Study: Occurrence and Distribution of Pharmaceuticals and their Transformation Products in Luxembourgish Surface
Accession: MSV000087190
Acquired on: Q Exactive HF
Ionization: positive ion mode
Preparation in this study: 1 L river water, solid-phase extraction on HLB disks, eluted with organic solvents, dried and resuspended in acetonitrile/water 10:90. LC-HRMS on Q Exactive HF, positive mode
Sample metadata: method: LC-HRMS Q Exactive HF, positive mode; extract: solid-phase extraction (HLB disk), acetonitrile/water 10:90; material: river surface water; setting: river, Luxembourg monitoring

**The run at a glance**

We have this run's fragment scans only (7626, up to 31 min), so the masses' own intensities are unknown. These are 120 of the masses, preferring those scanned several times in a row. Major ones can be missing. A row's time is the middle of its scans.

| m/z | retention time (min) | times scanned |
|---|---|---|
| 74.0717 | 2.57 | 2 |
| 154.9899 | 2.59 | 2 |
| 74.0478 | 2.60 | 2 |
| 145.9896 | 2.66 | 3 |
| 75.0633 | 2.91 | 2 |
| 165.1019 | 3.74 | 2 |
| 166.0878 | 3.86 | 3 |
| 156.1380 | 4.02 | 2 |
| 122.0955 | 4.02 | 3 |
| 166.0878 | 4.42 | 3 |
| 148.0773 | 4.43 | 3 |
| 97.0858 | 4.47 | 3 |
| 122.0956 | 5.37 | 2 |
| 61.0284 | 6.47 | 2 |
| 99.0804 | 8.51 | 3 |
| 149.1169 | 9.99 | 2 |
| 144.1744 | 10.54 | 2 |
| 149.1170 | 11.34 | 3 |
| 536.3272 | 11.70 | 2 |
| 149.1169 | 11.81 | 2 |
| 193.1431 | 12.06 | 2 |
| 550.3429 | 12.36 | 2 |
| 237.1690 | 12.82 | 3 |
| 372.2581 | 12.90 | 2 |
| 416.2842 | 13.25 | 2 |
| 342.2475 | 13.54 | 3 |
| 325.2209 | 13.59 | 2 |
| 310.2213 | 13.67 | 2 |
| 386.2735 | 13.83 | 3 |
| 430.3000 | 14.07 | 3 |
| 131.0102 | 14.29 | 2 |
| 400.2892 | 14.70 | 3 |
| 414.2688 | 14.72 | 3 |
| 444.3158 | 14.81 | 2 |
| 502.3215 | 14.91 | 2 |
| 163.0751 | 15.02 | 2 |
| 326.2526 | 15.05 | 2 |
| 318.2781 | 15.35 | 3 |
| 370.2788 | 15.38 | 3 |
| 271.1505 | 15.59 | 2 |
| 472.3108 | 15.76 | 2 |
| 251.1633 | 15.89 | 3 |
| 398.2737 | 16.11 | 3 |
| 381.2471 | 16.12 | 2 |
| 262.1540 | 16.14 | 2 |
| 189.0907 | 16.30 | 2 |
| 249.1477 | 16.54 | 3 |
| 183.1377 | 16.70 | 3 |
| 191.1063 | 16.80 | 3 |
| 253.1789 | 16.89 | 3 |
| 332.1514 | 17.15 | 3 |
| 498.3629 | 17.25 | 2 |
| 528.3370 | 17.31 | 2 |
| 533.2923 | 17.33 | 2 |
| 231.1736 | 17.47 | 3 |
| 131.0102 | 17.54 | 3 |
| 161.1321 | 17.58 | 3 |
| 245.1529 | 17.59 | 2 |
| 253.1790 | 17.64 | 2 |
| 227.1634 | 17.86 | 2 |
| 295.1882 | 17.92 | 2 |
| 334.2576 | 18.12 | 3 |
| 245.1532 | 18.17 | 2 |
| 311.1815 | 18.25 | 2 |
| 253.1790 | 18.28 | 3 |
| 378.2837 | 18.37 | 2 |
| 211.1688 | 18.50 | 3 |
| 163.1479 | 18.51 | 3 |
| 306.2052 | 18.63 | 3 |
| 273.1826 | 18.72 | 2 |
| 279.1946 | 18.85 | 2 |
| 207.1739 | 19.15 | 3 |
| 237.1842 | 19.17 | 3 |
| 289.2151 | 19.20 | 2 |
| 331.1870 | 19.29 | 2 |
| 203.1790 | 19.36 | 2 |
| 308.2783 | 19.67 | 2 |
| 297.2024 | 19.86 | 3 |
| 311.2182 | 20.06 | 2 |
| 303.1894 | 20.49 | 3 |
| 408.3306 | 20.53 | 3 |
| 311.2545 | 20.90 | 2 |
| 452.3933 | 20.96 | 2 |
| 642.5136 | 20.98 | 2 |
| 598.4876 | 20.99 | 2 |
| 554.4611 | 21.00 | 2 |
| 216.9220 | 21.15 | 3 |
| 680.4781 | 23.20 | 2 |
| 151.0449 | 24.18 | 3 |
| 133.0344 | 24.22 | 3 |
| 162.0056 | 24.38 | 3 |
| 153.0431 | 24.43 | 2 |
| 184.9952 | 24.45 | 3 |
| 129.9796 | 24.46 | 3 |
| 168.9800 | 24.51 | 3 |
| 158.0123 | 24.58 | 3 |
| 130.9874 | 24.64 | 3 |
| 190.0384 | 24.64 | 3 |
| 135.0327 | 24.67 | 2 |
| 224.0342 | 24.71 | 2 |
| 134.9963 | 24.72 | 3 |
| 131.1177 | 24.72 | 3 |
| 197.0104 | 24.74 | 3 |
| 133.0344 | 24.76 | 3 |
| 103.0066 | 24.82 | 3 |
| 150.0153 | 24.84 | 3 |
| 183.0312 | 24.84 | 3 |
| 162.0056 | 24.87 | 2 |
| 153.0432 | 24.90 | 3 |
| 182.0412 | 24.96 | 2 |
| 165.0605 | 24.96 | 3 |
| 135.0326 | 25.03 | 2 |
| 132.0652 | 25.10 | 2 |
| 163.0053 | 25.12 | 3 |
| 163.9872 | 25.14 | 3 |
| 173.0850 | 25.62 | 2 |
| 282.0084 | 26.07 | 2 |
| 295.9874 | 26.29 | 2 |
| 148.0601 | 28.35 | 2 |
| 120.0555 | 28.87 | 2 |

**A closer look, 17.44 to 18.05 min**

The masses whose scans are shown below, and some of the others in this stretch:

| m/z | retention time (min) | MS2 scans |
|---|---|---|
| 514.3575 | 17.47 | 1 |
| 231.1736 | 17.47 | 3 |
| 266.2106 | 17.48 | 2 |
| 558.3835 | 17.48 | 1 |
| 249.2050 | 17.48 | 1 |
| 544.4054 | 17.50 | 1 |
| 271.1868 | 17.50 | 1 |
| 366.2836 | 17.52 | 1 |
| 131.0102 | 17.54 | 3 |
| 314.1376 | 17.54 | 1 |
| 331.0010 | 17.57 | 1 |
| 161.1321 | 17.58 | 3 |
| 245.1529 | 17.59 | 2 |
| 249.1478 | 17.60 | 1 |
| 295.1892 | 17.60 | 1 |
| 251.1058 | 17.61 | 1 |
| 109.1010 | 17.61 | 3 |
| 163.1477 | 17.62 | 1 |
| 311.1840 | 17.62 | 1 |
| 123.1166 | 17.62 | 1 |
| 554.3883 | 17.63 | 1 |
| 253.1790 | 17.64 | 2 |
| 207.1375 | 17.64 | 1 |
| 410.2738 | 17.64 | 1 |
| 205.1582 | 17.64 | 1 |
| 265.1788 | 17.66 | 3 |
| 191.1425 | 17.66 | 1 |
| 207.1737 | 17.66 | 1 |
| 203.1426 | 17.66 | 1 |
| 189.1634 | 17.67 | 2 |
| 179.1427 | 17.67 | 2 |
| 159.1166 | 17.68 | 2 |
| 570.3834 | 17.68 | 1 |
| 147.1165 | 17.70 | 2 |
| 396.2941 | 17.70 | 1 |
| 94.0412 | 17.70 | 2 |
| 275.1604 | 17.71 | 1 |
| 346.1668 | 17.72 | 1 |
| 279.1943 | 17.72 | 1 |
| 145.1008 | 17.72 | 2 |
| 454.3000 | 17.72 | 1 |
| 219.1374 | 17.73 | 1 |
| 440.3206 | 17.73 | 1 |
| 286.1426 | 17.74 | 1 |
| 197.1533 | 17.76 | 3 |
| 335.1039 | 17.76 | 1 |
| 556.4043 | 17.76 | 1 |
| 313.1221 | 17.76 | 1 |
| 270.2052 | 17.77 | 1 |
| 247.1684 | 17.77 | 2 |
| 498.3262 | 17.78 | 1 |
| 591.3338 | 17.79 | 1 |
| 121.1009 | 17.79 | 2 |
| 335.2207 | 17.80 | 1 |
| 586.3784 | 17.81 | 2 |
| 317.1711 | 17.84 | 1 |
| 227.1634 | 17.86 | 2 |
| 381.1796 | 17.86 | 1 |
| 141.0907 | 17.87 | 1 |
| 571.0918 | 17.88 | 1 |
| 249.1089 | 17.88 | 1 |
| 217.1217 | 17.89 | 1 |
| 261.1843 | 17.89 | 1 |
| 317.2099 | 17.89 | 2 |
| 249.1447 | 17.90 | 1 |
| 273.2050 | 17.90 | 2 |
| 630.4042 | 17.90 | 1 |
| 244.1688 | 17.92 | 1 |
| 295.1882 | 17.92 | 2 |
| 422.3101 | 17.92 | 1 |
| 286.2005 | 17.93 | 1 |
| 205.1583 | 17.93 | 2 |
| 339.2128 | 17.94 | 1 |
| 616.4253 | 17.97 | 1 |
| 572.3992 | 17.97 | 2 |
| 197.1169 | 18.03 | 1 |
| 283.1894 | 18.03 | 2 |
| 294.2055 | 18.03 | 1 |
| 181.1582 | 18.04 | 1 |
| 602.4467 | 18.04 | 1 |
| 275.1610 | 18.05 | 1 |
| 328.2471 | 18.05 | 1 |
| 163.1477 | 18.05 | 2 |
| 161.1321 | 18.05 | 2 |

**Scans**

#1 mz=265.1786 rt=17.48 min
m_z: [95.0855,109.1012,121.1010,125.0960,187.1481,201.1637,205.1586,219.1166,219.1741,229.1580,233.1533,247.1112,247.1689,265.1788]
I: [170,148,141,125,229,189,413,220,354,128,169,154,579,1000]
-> The ion is C16H25O3+. Estimated probability 0.99.
Peak formulas, by exact mass: 265.1788 precursor | 247.1689 C16H23O2+ (H2O lost) | 233.1533 C15H21O2+ (CH4O lost) | 229.1580 C16H21O+ (2 H2O lost) | 219.1741 C15H23O+ (CH2O2 lost) | 205.1586 C14H21O+ (C2H4O2 lost) | 201.1637 C15H21+ (CH2O2 + H2O lost) | 187.1481 C14H19+ (C2H6O3 lost) | 125.0960 C8H13O+ | 121.1010 C9H13+ | 109.1012 C8H13+ | 95.0855 C7H11+

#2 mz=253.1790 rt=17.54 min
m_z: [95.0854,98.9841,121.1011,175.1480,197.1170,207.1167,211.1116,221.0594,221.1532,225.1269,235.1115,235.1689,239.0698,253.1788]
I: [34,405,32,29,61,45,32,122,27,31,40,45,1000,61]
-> The ion is C15H25O3+. This scan alone may not settle the call. Some main peaks are unassigned, so the spectrum may be mixed.

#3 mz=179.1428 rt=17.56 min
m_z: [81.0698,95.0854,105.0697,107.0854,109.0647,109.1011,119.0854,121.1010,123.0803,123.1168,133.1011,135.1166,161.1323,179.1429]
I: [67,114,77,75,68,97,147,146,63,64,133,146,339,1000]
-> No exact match. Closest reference: 10-Hydroxydecanoic acid, O=C(O)CCCCCCCCCO ([M+H-2H2O]+ 153.1274), shifted by +26.0157 (+C2H2). Ion formula C12H19O+. Most simply C2H2 more (two carbons and a double bond), position undetermined. Treat the relationship as a lead only.
Peak formulas, by exact mass: 179.1429 precursor | 161.1323 C12H17+ (H2O lost) | 135.1166 C10H15+ (C2H4O lost) | 133.1011 C10H13+ (C2H6O lost) | 123.0803 C8H11O+ (C4H8 lost) | 121.1010 C9H13+ (C3H6O lost) | 119.0854 C9H11+ (C3H8O lost) | 109.1011 C8H13+ (C4H6O lost) | 109.0647 C7H9O+ (C5H10 lost) | 107.0854 C8H11+ (C4H8O lost) | 105.0697 C8H9+ (C4H10O lost) | 95.0854 C7H11+ (C5H8O lost) | 81.0698 C6H9+ (C6H10O lost)

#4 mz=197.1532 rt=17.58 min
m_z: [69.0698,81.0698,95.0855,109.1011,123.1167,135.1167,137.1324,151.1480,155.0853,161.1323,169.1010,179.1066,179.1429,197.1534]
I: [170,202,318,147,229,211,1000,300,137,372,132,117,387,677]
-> The ion is C12H21O2+. Estimated probability 1.00.
Peak formulas, by exact mass: 197.1534 precursor | 179.1429 C12H19O+ (H2O lost) | 161.1323 C12H17+ (2 H2O lost) | 151.1480 C11H19+ (CH2O2 lost) | 137.1324 C10H17+ (C2H4O2 lost) | 135.1167 C10H15+ (C2H6O2 lost) | 123.1167 C9H15+ (C3H6O2 lost) | 109.1011 C8H13+ (C4H8O2 lost) | 95.0855 C7H11+ | 81.0698 C6H9+ | 69.0698 C5H9+

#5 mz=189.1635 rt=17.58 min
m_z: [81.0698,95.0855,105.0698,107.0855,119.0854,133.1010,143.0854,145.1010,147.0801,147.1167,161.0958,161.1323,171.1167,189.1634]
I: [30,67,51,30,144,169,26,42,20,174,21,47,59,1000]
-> The ion is C14H21+. Estimated probability 1.00.
Peak formulas, by exact mass: 189.1634 precursor | 161.1323 C12H17+ (C2H4 lost) | 147.1167 C11H15+ (C3H6 lost) | 145.1010 C11H13+ (C3H8 lost) | 133.1010 C10H13+ (C4H8 lost) | 119.0854 C9H11+ (C5H10 lost) | 107.0855 C8H11+ (C6H10 lost) | 105.0698 C8H9+ (C6H12 lost) | 95.0855 C7H11+ (C7H10 lost) | 81.0698 C6H9+

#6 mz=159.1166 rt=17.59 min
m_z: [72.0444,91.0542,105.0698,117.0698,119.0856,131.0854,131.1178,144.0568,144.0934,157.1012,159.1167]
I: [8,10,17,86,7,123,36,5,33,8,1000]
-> The ion is C12H15+. Estimated probability 1.00.
Peak formulas, by exact mass: 159.1167 precursor | 144.0934 C11H12+• | 131.0854 C10H11+ (C2H4 lost) | 119.0856 C9H11+ (C3H4 lost) | 117.0698 C9H9+ (C3H6 lost) | 105.0698 C8H9+ (C4H6 lost) | 91.0542 C7H7+ (C5H8 lost)

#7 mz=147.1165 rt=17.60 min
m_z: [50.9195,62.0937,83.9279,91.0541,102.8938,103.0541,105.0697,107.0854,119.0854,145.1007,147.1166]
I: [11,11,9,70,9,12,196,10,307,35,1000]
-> The ion is C11H15+. Estimated probability 1.00.
Peak formulas, by exact mass: 147.1166 precursor | 119.0854 C9H11+ (C2H4 lost) | 105.0697 C8H9+ (C3H6 lost) | 91.0541 C7H7+ (C4H8 lost)

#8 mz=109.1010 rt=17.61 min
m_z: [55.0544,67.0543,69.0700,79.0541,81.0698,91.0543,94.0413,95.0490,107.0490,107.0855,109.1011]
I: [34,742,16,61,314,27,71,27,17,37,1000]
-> The ion is C8H13+. Estimated probability 1.00.
Peak formulas, by exact mass: 109.1011 precursor | 81.0698 C6H9+ (C2H4 lost) | 79.0541 C6H7+ (C2H6 lost) | 67.0543 C5H7+ (C3H6 lost) | 55.0544 C4H7+ (C4H6 lost)

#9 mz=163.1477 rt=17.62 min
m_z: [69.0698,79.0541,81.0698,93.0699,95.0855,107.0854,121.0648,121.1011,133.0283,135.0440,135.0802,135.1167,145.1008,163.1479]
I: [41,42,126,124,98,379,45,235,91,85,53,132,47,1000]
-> The ion is C12H19+. Estimated probability 1.00.
Peak formulas, by exact mass: 163.1479 precursor | 135.1167 C10H15+ (C2H4 lost) | 121.1011 C9H13+ (C3H6 lost) | 107.0854 C8H11+ (C4H8 lost) | 95.0855 C7H11+ (C5H8 lost) | 93.0699 C7H9+ (C5H10 lost) | 81.0698 C6H9+ (C6H10 lost) | 79.0541 C6H7+ (C6H12 lost) | 69.0698 C5H9+ (C7H10 lost)

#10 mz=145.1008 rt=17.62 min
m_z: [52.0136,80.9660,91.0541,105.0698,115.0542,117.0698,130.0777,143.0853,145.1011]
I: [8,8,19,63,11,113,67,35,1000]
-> The ion is C11H13+. Estimated probability 1.00.
Peak formulas, by exact mass: 145.1011 precursor | 130.0777 C10H10+• | 117.0698 C9H9+ (C2H4 lost) | 115.0542 C9H7+ (C2H6 lost) | 105.0698 C8H9+ (C3H4 lost) | 91.0541 C7H7+ (C4H6 lost)

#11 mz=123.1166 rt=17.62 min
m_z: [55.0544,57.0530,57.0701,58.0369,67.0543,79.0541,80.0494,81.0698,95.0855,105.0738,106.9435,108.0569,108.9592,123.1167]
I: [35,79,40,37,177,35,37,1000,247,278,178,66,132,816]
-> The ion is C9H15+. Estimated probability 0.99.
Peak formulas, by exact mass: 123.1167 precursor | 95.0855 C7H11+ (C2H4 lost) | 81.0698 C6H9+ (C3H6 lost) | 67.0543 C5H7+ (C4H8 lost)

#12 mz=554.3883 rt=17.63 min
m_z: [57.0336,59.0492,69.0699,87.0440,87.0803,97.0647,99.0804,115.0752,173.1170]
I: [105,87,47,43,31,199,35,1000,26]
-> Ion C27H56NO10+, likely [M+NH4]+ of C27H52O10; structure open. Estimated probability 0.94.
Candidates for C27H52O10 [M+NH4]+, with the chance of each: CC(COCC1CO1)OCC(C)OCC(C)OCC(C)OCC(C)OCC(C)OCC(C)OCC1CO1 (11%) | none of these (89%)
Peak formulas, by exact mass: 115.0752 C6H11O2+ | 97.0647 C6H9O+ | 87.0440 C4H7O2+ | 69.0699 C5H9+ | 59.0492 C3H7O+ | 57.0336 C3H5O+

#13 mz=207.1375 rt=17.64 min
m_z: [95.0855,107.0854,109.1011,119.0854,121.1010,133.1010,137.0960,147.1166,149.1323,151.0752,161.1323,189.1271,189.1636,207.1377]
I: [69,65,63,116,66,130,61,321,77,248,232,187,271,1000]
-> The ion is C13H19O2+. Estimated probability 0.99.
Peak formulas, by exact mass: 207.1377 precursor | 189.1271 C13H17O+ (H2O lost) | 161.1323 C12H17+ (CH2O2 lost) | 151.0752 C9H11O2+ (C4H8 lost) | 149.1323 C11H17+ (C2H2O2 lost) | 147.1166 C11H15+ (C2H4O2 lost) | 137.0960 C9H13O+ (C4H6O lost) | 133.1010 C10H13+ (C3H6O2 lost) | 121.1010 C9H13+ (C4H6O2 lost) | 119.0854 C9H11+ (C4H8O2 lost) | 109.1011 C8H13+ (C5H6O2 lost) | 107.0854 C8H11+ | 95.0855 C7H11+

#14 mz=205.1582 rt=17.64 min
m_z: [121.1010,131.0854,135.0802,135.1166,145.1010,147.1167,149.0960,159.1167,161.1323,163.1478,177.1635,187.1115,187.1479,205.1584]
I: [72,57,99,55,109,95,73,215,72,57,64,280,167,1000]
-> The ion is C14H21O+. Estimated probability 1.00.
Peak formulas, by exact mass: 205.1584 precursor | 187.1479 C14H19+ (H2O lost) | 177.1635 C13H21+ (CO lost) | 163.1478 C12H19+ (C2H2O lost) | 161.1323 C12H17+ (C2H4O lost) | 159.1167 C12H15+ (C2H6O lost) | 149.0960 C10H13O+ (C4H8 lost) | 147.1167 C11H15+ (C3H6O lost) | 145.1010 C11H13+ (C3H8O lost) | 135.1166 C10H15+ (C4H6O lost) | 135.0802 C9H11O+ (C5H10 lost) | 131.0854 C10H11+ (C4H10O lost) | 121.1010 C9H13+ (C5H8O lost)

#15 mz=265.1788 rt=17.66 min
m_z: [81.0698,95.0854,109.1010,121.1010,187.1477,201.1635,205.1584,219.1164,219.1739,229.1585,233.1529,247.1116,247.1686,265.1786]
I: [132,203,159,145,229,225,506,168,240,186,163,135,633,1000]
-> The ion is C16H25O3+. Estimated probability 0.99.
Peak formulas, by exact mass: 265.1786 precursor | 247.1686 C16H23O2+ (H2O lost) | 233.1529 C15H21O2+ (CH4O lost) | 229.1585 C16H21O+ (2 H2O lost) | 219.1739 C15H23O+ (CH2O2 lost) | 205.1584 C14H21O+ (C2H4O2 lost) | 201.1635 C15H21+ (CH2O2 + H2O lost) | 187.1477 C14H19+ (C2H6O3 lost) | 121.1010 C9H13+ | 109.1010 C8H13+ | 95.0854 C7H11+ | 81.0698 C6H9+

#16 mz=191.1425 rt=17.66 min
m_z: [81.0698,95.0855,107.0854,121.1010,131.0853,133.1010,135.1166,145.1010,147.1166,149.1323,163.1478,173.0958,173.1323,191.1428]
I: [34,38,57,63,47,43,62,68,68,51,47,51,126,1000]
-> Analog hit: b-Caryophyllene oxide | C=C1CCC2OC2(C)CCC2C1CC2(C)C | [M+H]+ | delta -30.0470 | -C2H6. Ion C13H19O+, neutral C13H18O. The link is tentative.
Peak formulas, by exact mass: 191.1428 precursor | 173.1323 C13H17+ (H2O lost) | 163.1478 C12H19+ (CO lost) | 149.1323 C11H17+ (C2H2O lost) | 147.1166 C11H15+ (C2H4O lost) | 145.1010 C11H13+ (C2H6O lost) | 135.1166 C10H15+ (C3H4O lost) | 133.1010 C10H13+ (C3H6O lost) | 131.0853 C10H11+ (C3H8O lost) | 121.1010 C9H13+ (C4H6O lost) | 107.0854 C8H11+ (C5H8O lost) | 95.0855 C7H11+ (C6H8O lost) | 81.0698 C6H9+

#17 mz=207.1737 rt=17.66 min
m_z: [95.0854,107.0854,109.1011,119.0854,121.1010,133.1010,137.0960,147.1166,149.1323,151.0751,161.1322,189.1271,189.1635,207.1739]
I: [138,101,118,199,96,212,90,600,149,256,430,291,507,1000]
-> The ion is C14H23O+. Estimated probability 1.00.
Peak formulas, by exact mass: 207.1739 precursor | 189.1635 C14H21+ (H2O lost) | 161.1322 C12H17+ (C2H6O lost) | 149.1323 C11H17+ (C3H6O lost) | 147.1166 C11H15+ (C3H8O lost) | 137.0960 C9H13O+ (C5H10 lost) | 133.1010 C10H13+ (C4H10O lost) | 121.1010 C9H13+ (C5H10O lost) | 119.0854 C9H11+ (C5H12O lost) | 109.1011 C8H13+ (C6H10O lost) | 107.0854 C8H11+ | 95.0854 C7H11+

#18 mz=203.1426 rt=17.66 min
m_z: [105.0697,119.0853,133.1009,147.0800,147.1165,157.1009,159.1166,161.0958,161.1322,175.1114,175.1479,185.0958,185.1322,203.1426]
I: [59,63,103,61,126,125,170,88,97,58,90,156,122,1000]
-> The ion is C14H19O+. Estimated probability 1.00.
Peak formulas, by exact mass: 203.1426 precursor | 185.1322 C14H17+ (H2O lost) | 175.1479 C13H19+ (CO lost) | 175.1114 C12H15O+ (C2H4 lost) | 161.1322 C12H17+ (C2H2O lost) | 161.0958 C11H13O+ (C3H6 lost) | 159.1166 C12H15+ (C2H4O lost) | 157.1009 C12H13+ (C2H6O lost) | 147.1165 C11H15+ (C3H4O lost) | 147.0800 C10H11O+ (C4H8 lost) | 133.1009 C10H13+ (C4H6O lost) | 119.0853 C9H11+ (C5H8O lost) | 105.0697 C8H9+ (C6H10O lost)

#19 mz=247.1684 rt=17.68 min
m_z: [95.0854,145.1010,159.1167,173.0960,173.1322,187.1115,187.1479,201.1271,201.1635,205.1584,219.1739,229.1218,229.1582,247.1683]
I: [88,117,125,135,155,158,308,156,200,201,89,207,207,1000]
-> The ion is C16H23O2+. Estimated probability 0.99.
Peak formulas, by exact mass: 247.1683 precursor | 229.1582 C16H21O+ (H2O lost) | 219.1739 C15H23O+ (CO lost) | 205.1584 C14H21O+ (C2H2O lost) | 201.1635 C15H21+ (CH2O2 lost) | 201.1271 C14H17O+ (C2H6O lost) | 187.1479 C14H19+ (C2H4O2 lost) | 187.1115 C13H15O+ (C3H8O lost) | 173.1322 C13H17+ (C3H6O2 lost) | 173.0960 C12H13O+ (C4H10O lost) | 159.1167 C12H15+ (C4H8O2 lost) | 145.1010 C11H13+ | 95.0854 C7H11+

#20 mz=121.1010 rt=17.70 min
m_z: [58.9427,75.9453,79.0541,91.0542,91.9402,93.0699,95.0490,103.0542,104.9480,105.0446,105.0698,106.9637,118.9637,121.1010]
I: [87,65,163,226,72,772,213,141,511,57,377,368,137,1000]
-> The ion is C9H13+. Estimated probability 1.00.
Peak formulas, by exact mass: 121.1010 precursor | 105.0698 C8H9+ (CH4 lost) | 93.0699 C7H9+ (C2H4 lost) | 91.0542 C7H7+ (C2H6 lost) | 79.0541 C6H7+ (C3H6 lost)

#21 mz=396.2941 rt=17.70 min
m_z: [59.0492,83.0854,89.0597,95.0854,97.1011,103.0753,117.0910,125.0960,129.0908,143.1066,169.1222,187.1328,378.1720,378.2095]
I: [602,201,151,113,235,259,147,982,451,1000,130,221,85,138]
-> Small ions: 97.1011 C7H13+, 95.0854 C7H11+, 89.0597 C4H9O2+, 83.0854 C6H11+, 59.0492 C3H7O+. Commonly read as 89.0597 (polyethylene glycol unit), though other structures fit. Formula candidates: C19H42NO7+, score 0.40. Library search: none.

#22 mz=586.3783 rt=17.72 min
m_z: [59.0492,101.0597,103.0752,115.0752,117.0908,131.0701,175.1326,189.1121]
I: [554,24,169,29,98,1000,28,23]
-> Ion C27H56NO12+, likely [M+NH4]+ of C27H52O12; structure open. Estimated probability 0.96.
Peak formulas, by exact mass: 131.0701 C6H11O3+ | 117.0908 C6H13O2+ | 103.0752 C5H11O2+ | 59.0492 C3H7O+

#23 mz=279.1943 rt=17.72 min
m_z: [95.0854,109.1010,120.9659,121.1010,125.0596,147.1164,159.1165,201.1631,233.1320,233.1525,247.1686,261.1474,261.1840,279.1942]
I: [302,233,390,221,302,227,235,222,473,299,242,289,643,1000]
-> The ion is C17H27O3+. Estimated probability 0.99.
Peak formulas, by exact mass: 279.1942 precursor | 261.1840 C17H25O2+ (H2O lost) | 247.1686 C16H23O2+ (CH4O lost) | 233.1525 C15H21O2+ (C2H6O lost) | 201.1631 C15H21+ (C2H6O3 lost) | 159.1165 C12H15+ | 147.1164 C11H15+ | 125.0596 C7H9O2+ | 121.1010 C9H13+ | 109.1010 C8H13+ | 95.0854 C7H11+

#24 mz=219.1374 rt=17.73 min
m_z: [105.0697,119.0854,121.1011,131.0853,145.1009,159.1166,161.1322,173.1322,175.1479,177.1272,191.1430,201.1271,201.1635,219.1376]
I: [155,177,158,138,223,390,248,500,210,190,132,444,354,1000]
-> The ion is C14H19O2+. Estimated probability 1.00.
Peak formulas, by exact mass: 219.1376 precursor | 201.1271 C14H17O+ (H2O lost) | 191.1430 C13H19O+ (CO lost) | 177.1272 C12H17O+ (C2H2O lost) | 175.1479 C13H19+ (CO2 lost) | 173.1322 C13H17+ (CH2O2 lost) | 161.1322 C12H17+ (C2H2O2 lost) | 159.1166 C12H15+ (C2H4O2 lost) | 145.1009 C11H13+ (C3H6O2 lost) | 131.0853 C10H11+ (C4H8O2 lost) | 121.1011 C9H13+ (C5H6O2 lost) | 119.0854 C9H11+ | 105.0697 C8H9+

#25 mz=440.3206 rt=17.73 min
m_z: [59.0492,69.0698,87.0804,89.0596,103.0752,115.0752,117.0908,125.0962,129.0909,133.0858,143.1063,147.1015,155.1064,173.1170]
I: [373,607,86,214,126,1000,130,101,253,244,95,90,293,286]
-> Ion C21H46NO8+, likely [M+NH4]+ of C21H42O8; structure open. Estimated probability 0.96.
Peak formulas, by exact mass: 173.1170 C9H17O3+ | 155.1064 C9H15O2+ | 147.1015 C7H15O3+ | 143.1063 C8H15O2+ | 133.0858 C6H13O3+ | 129.0909 C7H13O2+ | 125.0962 C8H13O+ | 117.0908 C6H13O2+ | 115.0752 C6H11O2+ | 103.0752 C5H11O2+ | 89.0596 C4H9O2+ | 87.0804 C5H11O+ | 69.0698 C5H9+ | 59.0492 C3H7O+

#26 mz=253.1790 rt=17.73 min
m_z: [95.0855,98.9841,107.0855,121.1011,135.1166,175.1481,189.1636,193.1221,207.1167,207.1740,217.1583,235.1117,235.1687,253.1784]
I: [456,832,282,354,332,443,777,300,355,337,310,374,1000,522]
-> Ion C15H25O3+, likely [M+H]+ of C15H24O3; structure open. Estimated probability 0.93.
Peak formulas, by exact mass: 253.1784 precursor | 235.1687 C15H23O2+ (H2O lost) | 217.1583 C15H21O+ (2 H2O lost) | 207.1740 C14H23O+ (CH2O2 lost) | 193.1221 C12H17O2+ (C3H8O lost) | 189.1636 C14H21+ (CH2O2 + H2O lost) | 175.1481 C13H19+ (C2H6O3 lost) | 135.1166 C10H15+ | 121.1011 C9H13+ | 107.0855 C8H11+ | 95.0855 C7H11+

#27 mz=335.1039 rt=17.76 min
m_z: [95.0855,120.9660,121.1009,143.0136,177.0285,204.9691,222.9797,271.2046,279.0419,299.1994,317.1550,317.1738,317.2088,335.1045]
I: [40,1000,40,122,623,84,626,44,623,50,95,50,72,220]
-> Ion formula probably C19H15N2O4+. This spectrum alone may not be enough to confirm it.

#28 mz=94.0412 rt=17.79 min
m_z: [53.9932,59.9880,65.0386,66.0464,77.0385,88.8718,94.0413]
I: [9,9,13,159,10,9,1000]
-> Losses from the precursor: CO to 66.0464. Small ions: 77.0385 C6H5+, 65.0386 C5H5+. No confident formula. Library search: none.

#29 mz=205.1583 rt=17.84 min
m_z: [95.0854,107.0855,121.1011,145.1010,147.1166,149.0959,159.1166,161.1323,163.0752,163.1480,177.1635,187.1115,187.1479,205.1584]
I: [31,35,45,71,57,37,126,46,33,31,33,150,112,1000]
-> The ion is C14H21O+. Estimated probability 1.00.
Peak formulas, by exact mass: 205.1584 precursor | 187.1479 C14H19+ (H2O lost) | 177.1635 C13H21+ (CO lost) | 163.1480 C12H19+ (C2H2O lost) | 161.1323 C12H17+ (C2H4O lost) | 159.1166 C12H15+ (C2H6O lost) | 149.0959 C10H13O+ (C4H8 lost) | 147.1166 C11H15+ (C3H6O lost) | 145.1010 C11H13+ (C3H8O lost) | 121.1011 C9H13+ (C5H8O lost) | 107.0855 C8H11+ (C6H10O lost) | 95.0854 C7H11+

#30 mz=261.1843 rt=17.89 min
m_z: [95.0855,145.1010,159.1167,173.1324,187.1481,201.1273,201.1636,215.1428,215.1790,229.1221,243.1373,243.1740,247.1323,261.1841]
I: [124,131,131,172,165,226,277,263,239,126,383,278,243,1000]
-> The ion is C17H25O2+. Estimated probability 0.99.
Peak formulas, by exact mass: 261.1841 precursor | 243.1740 C17H23O+ (H2O lost) | 215.1790 C16H23+ (CH2O2 lost) | 215.1428 C15H19O+ (C2H6O lost) | 201.1636 C15H21+ (C2H4O2 lost) | 201.1273 C14H17O+ (C3H8O lost) | 187.1481 C14H19+ (C3H6O2 lost) | 173.1324 C13H17+ (C4H8O2 lost) | 159.1167 C12H15+ | 145.1010 C11H13+ | 95.0855 C7H11+

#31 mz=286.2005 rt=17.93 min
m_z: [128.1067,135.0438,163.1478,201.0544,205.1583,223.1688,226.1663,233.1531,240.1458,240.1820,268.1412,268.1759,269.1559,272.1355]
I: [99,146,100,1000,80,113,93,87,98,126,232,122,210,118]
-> Ion formula probably C15H28NO4+. Some main peaks are unassigned, so the spectrum may be mixed.

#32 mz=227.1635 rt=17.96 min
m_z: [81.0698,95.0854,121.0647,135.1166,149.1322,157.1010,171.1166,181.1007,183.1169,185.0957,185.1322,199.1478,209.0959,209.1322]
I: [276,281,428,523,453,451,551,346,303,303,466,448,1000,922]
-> Ion C13H23O3+, likely [M+H]+ of C13H22O3; structure open. Estimated probability 0.86.
Candidates for C13H22O3 [M+H]+, with the chance of each: Methyl dihydrojasmonate, CCCCCC1C(=O)CCC1CC(=O)OC (18%) | none of these (82%)
Peak formulas, by exact mass: 157.1010 C12H13+ | 149.1322 C11H17+ (C2H6O3 lost) | 135.1166 C10H15+ (C3H8O3 lost) | 121.0647 C8H9O+ | 95.0854 C7H11+ | 81.0698 C6H9+

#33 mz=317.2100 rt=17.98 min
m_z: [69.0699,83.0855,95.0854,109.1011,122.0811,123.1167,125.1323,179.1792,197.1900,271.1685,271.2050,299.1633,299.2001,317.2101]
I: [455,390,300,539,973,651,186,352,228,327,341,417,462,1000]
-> Ion formula probably C20H29O3+. Estimated probability 0.88.
Candidates for C20H28O3 [M+H]+, with the chance of each: CC(C)(O)c1ccc2c(c1)CCC1C(C)(C(=O)O)CCCC21C (21%) | 12-hydroxy-kaura-9(11),16-dien-18-oic acid, C=C1CC23CCC4C(C)(C(=O)O)CCCC4(C)C2=CC(O)C1C3 (12%) | CC1(C(=O)O)CCCC2(C)C3=CCC4CC3(C=C4CO)CCC12 (3%) | none of these (64%)
Peak formulas, by exact mass: 317.2101 precursor | 299.2001 C20H27O2+ (H2O lost) | 271.2050 C19H27O+ (CH2O2 lost) | 271.1685 C18H23O2+ (C2H6O lost) | 197.1900 C13H25O+ | 179.1792 C13H23+ | 125.1323 C9H17+ | 123.1167 C9H15+ | 109.1011 C8H13+ | 95.0854 C7H11+ | 83.0855 C6H11+ | 69.0699 C5H9+

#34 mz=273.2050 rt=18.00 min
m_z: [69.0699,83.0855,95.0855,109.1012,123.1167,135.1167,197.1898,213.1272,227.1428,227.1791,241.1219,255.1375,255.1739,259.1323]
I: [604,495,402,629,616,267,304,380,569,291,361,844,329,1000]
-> Small ions: 123.1167 C9H15+, 109.1012 C8H13+, 95.0855 C7H11+, 83.0855 C6H11+, 69.0699 C5H9+. No confident formula. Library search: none.

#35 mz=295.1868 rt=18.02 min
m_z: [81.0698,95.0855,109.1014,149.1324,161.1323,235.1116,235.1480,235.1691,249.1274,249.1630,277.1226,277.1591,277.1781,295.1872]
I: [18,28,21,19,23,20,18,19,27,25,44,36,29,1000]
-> Ion formula probably C15H28NaO4+. Another ion of the same compound would help confirm this. Estimated probability 0.51.
Peak formulas, by exact mass: 295.1872 precursor | 277.1781 C15H26NaO3+ (H2O lost) | 235.1691 C15H23O2+ | 161.1323 C12H17+ | 149.1324 C11H17+ | 109.1014 C8H13+ | 95.0855 C7H11+ | 81.0698 C6H9+

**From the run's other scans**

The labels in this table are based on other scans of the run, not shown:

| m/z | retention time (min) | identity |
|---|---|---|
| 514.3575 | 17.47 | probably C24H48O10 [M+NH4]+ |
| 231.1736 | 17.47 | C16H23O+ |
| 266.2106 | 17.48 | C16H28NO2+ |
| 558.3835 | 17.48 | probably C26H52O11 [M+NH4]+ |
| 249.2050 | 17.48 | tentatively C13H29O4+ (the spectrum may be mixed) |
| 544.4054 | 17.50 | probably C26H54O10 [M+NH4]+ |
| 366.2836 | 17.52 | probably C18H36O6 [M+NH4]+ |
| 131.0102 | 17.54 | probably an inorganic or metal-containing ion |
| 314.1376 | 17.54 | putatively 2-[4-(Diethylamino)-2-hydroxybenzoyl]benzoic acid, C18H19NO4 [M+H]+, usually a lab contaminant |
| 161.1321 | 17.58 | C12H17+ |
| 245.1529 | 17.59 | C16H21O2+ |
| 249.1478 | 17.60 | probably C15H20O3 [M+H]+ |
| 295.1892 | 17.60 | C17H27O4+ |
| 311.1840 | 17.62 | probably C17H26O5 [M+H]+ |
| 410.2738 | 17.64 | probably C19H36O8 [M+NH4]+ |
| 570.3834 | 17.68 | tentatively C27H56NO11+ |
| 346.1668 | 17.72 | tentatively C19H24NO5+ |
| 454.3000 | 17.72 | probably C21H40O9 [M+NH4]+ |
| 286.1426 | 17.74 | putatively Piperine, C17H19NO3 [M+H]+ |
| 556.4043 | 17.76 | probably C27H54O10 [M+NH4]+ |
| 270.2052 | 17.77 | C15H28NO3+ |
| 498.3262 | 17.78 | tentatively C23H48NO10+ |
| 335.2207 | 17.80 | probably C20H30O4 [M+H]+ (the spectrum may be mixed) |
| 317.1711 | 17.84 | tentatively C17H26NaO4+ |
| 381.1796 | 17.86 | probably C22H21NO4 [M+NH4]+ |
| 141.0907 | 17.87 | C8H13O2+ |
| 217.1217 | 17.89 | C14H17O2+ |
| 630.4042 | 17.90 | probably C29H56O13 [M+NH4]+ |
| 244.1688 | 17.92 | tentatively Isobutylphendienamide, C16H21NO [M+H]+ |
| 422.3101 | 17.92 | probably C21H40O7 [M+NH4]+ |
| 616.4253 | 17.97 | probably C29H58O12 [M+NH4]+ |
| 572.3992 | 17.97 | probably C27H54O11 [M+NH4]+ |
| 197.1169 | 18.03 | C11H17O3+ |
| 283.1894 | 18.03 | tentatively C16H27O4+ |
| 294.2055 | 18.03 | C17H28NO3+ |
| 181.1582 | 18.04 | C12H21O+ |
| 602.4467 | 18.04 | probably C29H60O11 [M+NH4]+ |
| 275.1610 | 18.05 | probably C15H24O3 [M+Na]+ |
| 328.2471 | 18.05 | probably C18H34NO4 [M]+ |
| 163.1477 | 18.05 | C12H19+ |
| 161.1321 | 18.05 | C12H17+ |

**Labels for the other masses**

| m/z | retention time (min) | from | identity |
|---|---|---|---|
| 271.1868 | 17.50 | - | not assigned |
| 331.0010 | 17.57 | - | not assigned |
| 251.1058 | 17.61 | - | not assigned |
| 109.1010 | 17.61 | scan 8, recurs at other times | C8H13+ (perhaps background, or a peak's tail) |
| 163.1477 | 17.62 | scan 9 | C12H19+ |
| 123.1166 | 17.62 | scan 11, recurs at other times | C9H15+ (perhaps background, or a peak's tail) |
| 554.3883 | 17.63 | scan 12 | probably C27H52O10 [M+NH4]+ |
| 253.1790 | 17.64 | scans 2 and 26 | probably C15H24O3 [M+H]+ |
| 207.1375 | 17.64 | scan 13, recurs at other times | C13H19O2+ (perhaps background, or a peak's tail) |
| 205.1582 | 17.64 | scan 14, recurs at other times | C14H21O+ (perhaps background, or a peak's tail) |
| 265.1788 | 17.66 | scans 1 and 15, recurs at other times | C16H25O3+ (perhaps background, or a peak's tail) |
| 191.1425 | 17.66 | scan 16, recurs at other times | probably C13H18O [M+H]+ (perhaps background, or a peak's tail) |
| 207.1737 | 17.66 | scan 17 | C14H23O+ |
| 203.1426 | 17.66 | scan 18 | C14H19O+ |
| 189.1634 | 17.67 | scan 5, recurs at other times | C14H21+ (perhaps background, or a peak's tail) |
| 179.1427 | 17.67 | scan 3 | C12H19O+ |
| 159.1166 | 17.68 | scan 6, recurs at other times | C12H15+ (perhaps background, or a peak's tail) |
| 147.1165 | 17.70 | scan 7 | C11H15+ |
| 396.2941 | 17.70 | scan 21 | not assigned |
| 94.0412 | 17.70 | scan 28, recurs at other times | not assigned (perhaps background, or a peak's tail) |
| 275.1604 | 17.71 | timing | probably [M+Na]+ of the molecule that gives 253.1790 (C15H24O3) |
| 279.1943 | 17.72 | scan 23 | C17H27O3+ |
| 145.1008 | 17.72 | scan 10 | C11H13+ |
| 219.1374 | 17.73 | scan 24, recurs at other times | C14H19O2+ (perhaps background, or a peak's tail) |
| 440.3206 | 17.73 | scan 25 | probably C21H42O8 [M+NH4]+ |
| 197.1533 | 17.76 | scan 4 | C12H21O2+ |
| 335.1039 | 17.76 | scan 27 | tentatively C19H15N2O4+ |
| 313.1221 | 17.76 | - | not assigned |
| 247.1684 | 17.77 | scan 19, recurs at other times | C16H23O2+ (perhaps background, or a peak's tail) |
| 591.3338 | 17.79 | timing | probably [M+Na]+ of the molecule that gives 586.3784 (C27H52O12) |
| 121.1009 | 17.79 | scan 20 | C9H13+ |
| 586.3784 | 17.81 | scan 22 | probably C27H52O12 [M+NH4]+ |
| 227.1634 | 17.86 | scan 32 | probably C13H22O3 [M+H]+ |
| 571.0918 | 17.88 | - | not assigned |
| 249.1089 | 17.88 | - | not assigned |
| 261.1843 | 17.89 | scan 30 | C17H25O2+ |
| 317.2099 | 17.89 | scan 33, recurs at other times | tentatively C20H29O3+ (perhaps background, or a peak's tail) |
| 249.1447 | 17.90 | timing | probably [M+Na]+ of the molecule that gives 227.1634 (C13H22O3) |
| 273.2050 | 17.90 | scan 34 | not assigned |
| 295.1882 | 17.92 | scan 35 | tentatively C15H28NaO4+ |
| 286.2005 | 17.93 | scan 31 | tentatively C15H28NO4+ (the spectrum may be mixed) |
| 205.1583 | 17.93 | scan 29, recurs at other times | C14H21O+ (perhaps background, or a peak's tail) |
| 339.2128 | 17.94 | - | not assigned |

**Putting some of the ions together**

- At 17.64 min, 2 masses probably come from one molecule, C15H24O3: 253.1790 [M+H]+ and 275.1604 [M+Na]+.
- At 17.81 min, 2 masses probably come from one molecule, C27H52O12: 586.3784 [M+NH4]+ and 591.3338 [M+Na]+.
- At 17.86 min, 2 masses probably come from one molecule, C13H22O3: 227.1634 [M+H]+ and 249.1447 [M+Na]+.